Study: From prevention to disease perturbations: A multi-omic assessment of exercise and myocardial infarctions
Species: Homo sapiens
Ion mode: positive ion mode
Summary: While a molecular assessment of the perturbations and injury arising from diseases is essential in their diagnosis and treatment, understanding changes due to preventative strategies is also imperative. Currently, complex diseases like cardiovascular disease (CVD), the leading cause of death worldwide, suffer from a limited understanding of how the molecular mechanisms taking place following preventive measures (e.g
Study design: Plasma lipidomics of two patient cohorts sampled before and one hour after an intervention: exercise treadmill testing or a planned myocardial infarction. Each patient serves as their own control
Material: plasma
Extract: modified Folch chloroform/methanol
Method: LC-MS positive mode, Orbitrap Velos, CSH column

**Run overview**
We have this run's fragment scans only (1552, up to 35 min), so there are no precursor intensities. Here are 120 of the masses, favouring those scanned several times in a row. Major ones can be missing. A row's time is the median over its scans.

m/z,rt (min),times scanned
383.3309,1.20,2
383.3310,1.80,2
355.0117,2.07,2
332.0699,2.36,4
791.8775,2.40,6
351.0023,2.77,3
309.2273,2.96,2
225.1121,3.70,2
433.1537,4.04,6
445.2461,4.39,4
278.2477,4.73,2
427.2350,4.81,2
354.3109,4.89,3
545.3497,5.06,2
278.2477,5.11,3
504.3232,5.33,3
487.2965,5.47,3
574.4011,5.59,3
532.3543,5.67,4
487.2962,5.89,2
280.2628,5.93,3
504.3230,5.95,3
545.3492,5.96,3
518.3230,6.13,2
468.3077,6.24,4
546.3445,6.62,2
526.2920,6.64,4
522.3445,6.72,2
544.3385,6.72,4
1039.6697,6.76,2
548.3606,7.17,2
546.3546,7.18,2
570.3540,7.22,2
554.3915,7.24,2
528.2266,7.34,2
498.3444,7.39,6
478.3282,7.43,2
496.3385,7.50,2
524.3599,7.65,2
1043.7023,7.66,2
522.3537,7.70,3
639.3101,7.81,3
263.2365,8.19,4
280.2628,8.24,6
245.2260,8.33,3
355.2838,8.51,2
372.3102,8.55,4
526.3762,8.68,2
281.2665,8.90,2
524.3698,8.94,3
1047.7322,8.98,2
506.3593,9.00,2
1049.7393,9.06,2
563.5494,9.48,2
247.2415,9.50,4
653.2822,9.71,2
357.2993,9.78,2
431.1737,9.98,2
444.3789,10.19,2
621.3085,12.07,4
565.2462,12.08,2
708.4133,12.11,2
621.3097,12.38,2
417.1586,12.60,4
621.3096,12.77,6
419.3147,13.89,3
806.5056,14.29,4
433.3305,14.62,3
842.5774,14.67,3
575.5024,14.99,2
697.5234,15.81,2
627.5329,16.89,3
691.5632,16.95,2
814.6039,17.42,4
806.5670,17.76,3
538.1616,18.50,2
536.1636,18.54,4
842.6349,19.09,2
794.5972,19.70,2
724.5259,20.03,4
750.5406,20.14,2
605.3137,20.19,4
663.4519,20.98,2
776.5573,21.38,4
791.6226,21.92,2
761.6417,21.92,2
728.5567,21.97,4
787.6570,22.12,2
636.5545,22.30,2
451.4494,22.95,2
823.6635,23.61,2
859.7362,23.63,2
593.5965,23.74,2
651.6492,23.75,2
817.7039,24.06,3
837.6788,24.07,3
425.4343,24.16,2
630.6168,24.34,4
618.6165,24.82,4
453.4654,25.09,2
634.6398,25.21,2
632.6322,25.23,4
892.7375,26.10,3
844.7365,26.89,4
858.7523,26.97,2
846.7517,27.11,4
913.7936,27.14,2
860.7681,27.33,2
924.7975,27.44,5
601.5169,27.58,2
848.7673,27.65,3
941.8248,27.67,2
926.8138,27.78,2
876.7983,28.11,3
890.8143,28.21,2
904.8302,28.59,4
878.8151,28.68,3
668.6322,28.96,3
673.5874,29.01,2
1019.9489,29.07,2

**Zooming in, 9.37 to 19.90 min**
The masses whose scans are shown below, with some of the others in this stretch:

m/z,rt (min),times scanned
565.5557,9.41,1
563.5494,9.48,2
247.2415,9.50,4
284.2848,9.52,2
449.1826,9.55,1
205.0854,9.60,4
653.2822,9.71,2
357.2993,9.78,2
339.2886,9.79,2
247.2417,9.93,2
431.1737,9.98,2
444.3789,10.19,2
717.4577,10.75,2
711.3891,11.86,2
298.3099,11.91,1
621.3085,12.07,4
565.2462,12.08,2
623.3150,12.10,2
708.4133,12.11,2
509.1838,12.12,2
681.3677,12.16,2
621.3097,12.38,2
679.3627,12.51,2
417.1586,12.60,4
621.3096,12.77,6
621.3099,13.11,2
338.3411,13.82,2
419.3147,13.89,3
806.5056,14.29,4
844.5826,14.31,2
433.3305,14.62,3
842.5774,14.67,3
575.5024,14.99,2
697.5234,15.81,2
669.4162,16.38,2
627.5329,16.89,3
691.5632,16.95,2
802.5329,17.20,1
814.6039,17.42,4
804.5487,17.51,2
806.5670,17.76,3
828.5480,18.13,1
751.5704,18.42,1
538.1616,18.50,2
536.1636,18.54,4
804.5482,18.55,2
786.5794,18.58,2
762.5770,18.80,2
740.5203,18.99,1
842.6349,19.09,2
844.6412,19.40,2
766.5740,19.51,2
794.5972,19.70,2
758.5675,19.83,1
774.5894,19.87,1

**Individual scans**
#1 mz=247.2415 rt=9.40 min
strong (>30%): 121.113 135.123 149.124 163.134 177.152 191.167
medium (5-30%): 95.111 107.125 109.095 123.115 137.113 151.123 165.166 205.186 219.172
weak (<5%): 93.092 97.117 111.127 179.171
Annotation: Tentative composition C18H31+. This scan alone may not settle the call. Much of the strong signal is not assigned to this ion.

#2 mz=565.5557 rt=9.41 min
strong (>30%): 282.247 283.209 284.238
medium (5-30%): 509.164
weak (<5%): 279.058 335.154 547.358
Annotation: Tentative composition C36H71N2O2+. The selected precursor is its M+2 isotope peak.

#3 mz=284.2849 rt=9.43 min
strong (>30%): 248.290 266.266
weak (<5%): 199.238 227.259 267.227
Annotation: Tentative composition C18H36NO+. The selected precursor is its M+2 isotope peak.

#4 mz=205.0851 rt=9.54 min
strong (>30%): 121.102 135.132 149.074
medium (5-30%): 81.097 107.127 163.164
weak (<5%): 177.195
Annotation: The ion is C12H13O3+. This scan alone may not settle the call. Much of the strong signal is not assigned to this ion.

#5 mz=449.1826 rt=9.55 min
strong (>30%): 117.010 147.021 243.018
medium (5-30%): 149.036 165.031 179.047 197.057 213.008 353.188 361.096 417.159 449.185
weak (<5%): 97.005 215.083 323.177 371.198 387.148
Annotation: Tentative composition C20H35O7P2+.
Peaks:
449.185 C20H35O7P2+ (precursor)
417.159 C19H31O6P2+
387.148 C18H29O5P2+
361.096 C15H23O6P2+
353.188 C19H30O4P+
243.018 C6H13O6P2+
213.008 C5H11O5P2+
179.047 C6H12O4P+
165.031 C5H10O4P+
149.036 C5H10O3P+
147.021 C5H8O3P+

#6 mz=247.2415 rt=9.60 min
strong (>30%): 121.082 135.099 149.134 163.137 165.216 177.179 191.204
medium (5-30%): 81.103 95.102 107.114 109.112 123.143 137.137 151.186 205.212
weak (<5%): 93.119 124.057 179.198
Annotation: The ion is C18H31+. This scan alone may not settle the call. Much of the strong signal is not assigned to this ion.

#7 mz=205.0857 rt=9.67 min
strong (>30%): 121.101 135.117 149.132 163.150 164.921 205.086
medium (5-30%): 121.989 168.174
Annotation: The ion is C12H13O3+. This scan alone may not settle the call.

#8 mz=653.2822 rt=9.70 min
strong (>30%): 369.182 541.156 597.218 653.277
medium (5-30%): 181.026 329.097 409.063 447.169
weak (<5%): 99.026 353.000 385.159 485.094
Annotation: C36H40F3N2O6+ fits the precursor's mass; [M+H]+ of C36H39F3N2O6. Structure not assigned.
Peaks:
653.277 C36H40F3N2O6+ (precursor)
597.218 C32H32F3N2O6+
541.156 C28H24F3N2O6+
447.169 C27H22F3N2O+

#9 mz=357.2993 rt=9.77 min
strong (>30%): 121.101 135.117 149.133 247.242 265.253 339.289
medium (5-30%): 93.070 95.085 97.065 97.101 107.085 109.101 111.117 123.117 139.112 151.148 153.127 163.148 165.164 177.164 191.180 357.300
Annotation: MG 18:1, C21H40O4, [M+H]+ (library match). Class: monoacylglycerol.
Peaks:
357.300 C21H41O4+ (precursor)
339.289 C21H39O3+
265.253 C18H33O+
247.242 C18H31+
191.180 C14H23+
177.164 C13H21+
165.164 C12H21+
163.148 C12H19+
153.127 C10H17O+
151.148 C11H19+
149.133 C11H17+
139.112 C9H15O+
135.117 C10H15+
123.117 C9H15+
121.101 C9H13+
111.117 C8H15+
109.101 C8H13+
107.085 C8H11+
97.101 C7H13+
97.065 C6H9O+
95.085 C7H11+
93.070 C7H9+

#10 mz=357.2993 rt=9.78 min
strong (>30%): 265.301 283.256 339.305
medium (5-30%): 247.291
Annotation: Tentative composition C21H41O4+. This scan alone may not settle the call. Much of the strong signal is not assigned to this ion.

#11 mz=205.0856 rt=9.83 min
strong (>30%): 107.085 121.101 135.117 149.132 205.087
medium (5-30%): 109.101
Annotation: The ion is C12H13O3+. This scan alone may not settle the call.

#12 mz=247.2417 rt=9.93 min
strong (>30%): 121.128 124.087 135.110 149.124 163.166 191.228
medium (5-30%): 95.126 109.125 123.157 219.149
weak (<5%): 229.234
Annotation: Tentative composition C18H31+. This scan alone may not settle the call. Much of the strong signal is not assigned to this ion.

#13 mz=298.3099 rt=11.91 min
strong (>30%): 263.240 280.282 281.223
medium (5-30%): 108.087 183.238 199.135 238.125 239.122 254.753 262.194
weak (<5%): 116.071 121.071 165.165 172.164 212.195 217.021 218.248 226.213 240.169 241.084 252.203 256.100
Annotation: Tentative composition C19H40NO+. Much of the strong signal is not assigned to this ion.

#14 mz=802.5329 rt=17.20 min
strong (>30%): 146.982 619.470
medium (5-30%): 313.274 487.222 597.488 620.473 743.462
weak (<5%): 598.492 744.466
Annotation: Likely formula C44H78NO8P ([M+Na]+, ion C44H78NNaO8P+). Class: Glycerophospholipids.
Peaks:
743.462 C41H69NaO8P+
487.222 C25H37NaO6P+
313.274 C19H37O3+
146.982 C2H5NaO4P+

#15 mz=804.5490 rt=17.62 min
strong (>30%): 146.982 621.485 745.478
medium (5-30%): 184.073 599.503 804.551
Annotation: Likely formula C44H80NO8P ([M+Na]+, ion C44H80NNaO8P+). Class: Glycerophospholipids.
Peaks:
804.551 C44H80NNaO8P+ (precursor)
745.478 C41H71NaO8P+
146.982 C2H5NaO4P+

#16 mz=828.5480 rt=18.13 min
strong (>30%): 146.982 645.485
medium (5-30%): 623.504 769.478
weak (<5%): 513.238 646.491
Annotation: Likely formula C46H80NO8P ([M+Na]+, ion C46H80NNaO8P+). Class: Glycerophospholipids.
Peaks:
769.478 C43H71NaO8P+
146.982 C2H5NaO4P+

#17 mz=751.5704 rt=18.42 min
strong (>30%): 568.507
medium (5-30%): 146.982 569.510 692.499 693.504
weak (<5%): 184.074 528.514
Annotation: Likely formula C41H81N2O6P ([M+Na]+, ion C41H81N2NaO6P+). Class: Sphingolipids.
Peaks:
692.499 C38H72NNaO6P+
146.982 C2H5NaO4P+

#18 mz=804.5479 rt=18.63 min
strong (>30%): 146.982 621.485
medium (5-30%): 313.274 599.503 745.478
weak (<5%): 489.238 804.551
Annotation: Likely formula C44H80NO8P ([M+Na]+, ion C44H80NNaO8P+). Class: Glycerophospholipids.
Peaks:
804.551 C44H80NNaO8P+ (precursor)
745.478 C41H71NaO8P+
489.238 C25H39NaO6P+
313.274 C19H37O3+
146.982 C2H5NaO4P+

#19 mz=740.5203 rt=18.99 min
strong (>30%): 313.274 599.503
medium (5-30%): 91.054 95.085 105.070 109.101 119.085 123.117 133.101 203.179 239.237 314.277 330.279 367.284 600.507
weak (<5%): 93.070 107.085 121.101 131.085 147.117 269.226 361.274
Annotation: phosphatidylethanolamine; PE 36:4; C41H74NO8P; [M+H]+.
Peaks:
599.503 C39H67O4+
367.284 C22H39O4+
330.279 C22H36NO+
313.274 C19H37O3+
269.226 C20H29+
239.237 C16H31O+
203.179 C15H23+
147.117 C11H15+
133.101 C10H13+
131.085 C10H11+
123.117 C9H15+
121.101 C9H13+
119.085 C9H11+
109.101 C8H13+
105.070 C8H9+
95.085 C7H11+
93.070 C7H9+
91.054 C7H7+

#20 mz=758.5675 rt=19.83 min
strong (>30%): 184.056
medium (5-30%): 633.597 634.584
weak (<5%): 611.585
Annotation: The ion is C42H81NO8P+. This scan alone may not settle the call.

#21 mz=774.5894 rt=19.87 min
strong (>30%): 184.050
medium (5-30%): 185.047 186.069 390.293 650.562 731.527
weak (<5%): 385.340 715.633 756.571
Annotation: Tentative composition C46H80NO8+. This scan alone may not settle the call.

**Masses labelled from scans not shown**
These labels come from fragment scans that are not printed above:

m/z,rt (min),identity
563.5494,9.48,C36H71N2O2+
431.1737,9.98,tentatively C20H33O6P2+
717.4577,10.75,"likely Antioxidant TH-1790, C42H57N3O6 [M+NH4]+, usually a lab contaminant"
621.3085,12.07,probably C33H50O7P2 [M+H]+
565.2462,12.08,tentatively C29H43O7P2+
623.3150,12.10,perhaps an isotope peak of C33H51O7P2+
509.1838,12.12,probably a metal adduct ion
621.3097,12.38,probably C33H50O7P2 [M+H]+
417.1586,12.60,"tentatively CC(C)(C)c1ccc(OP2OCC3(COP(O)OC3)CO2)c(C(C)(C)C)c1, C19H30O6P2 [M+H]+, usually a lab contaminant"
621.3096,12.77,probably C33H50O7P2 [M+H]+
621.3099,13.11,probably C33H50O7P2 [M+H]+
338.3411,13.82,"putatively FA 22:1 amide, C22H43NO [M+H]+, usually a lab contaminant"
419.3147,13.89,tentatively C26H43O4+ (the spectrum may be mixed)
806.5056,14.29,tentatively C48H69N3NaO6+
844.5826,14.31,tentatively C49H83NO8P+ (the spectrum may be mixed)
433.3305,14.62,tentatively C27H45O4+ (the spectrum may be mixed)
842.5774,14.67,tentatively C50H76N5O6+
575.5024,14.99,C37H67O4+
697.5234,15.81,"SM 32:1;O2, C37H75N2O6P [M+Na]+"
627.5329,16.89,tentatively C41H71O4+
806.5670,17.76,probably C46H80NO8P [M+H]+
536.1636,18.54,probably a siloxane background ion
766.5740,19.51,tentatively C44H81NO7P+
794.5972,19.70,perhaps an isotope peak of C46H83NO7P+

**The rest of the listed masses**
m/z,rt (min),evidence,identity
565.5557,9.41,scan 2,perhaps an isotope peak of C36H71N2O2+
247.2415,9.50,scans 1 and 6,tentatively C18H31+ (the spectrum may be mixed)
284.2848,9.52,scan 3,perhaps an isotope peak of C18H36NO+
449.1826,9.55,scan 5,tentatively C20H35O7P2+
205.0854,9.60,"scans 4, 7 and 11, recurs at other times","probably C12H13O3+ (the spectrum may be mixed) (perhaps background, or a peak's tail)"
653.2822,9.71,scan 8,probably C36H39F3N2O6 [M+H]+
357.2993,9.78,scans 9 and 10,"putatively MG 18:1, C21H40O4 [M+H]+"
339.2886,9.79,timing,probably [M+H-H2O]+ of the molecule that gives 357.2993 (putatively MG 18:1)
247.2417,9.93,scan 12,tentatively C18H31+ (the spectrum may be mixed)
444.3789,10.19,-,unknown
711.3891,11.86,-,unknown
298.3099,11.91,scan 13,tentatively C19H40NO+ (the spectrum may be mixed)
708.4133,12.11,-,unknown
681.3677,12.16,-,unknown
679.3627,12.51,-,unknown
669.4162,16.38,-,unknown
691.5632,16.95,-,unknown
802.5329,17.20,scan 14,probably C44H78NO8P [M+Na]+
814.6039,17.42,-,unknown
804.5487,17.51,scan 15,probably C44H80NO8P [M+Na]+
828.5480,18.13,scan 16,probably C46H80NO8P [M+Na]+
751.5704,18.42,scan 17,probably C41H81N2O6P [M+Na]+
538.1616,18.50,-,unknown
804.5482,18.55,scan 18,probably C44H80NO8P [M+Na]+
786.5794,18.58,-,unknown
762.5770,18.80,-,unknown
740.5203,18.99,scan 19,"PE 36:4, C41H74NO8P [M+H]+"
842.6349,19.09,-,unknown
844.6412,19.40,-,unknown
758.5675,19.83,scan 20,probably C42H81NO8P+
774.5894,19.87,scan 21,tentatively C46H80NO8+

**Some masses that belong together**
- At 9.78 min, 2 masses probably come from one molecule, putatively MG 18:1 (C21H40O4): 357.2993 [M+H]+ and 339.2886 [M+H-H2O]+.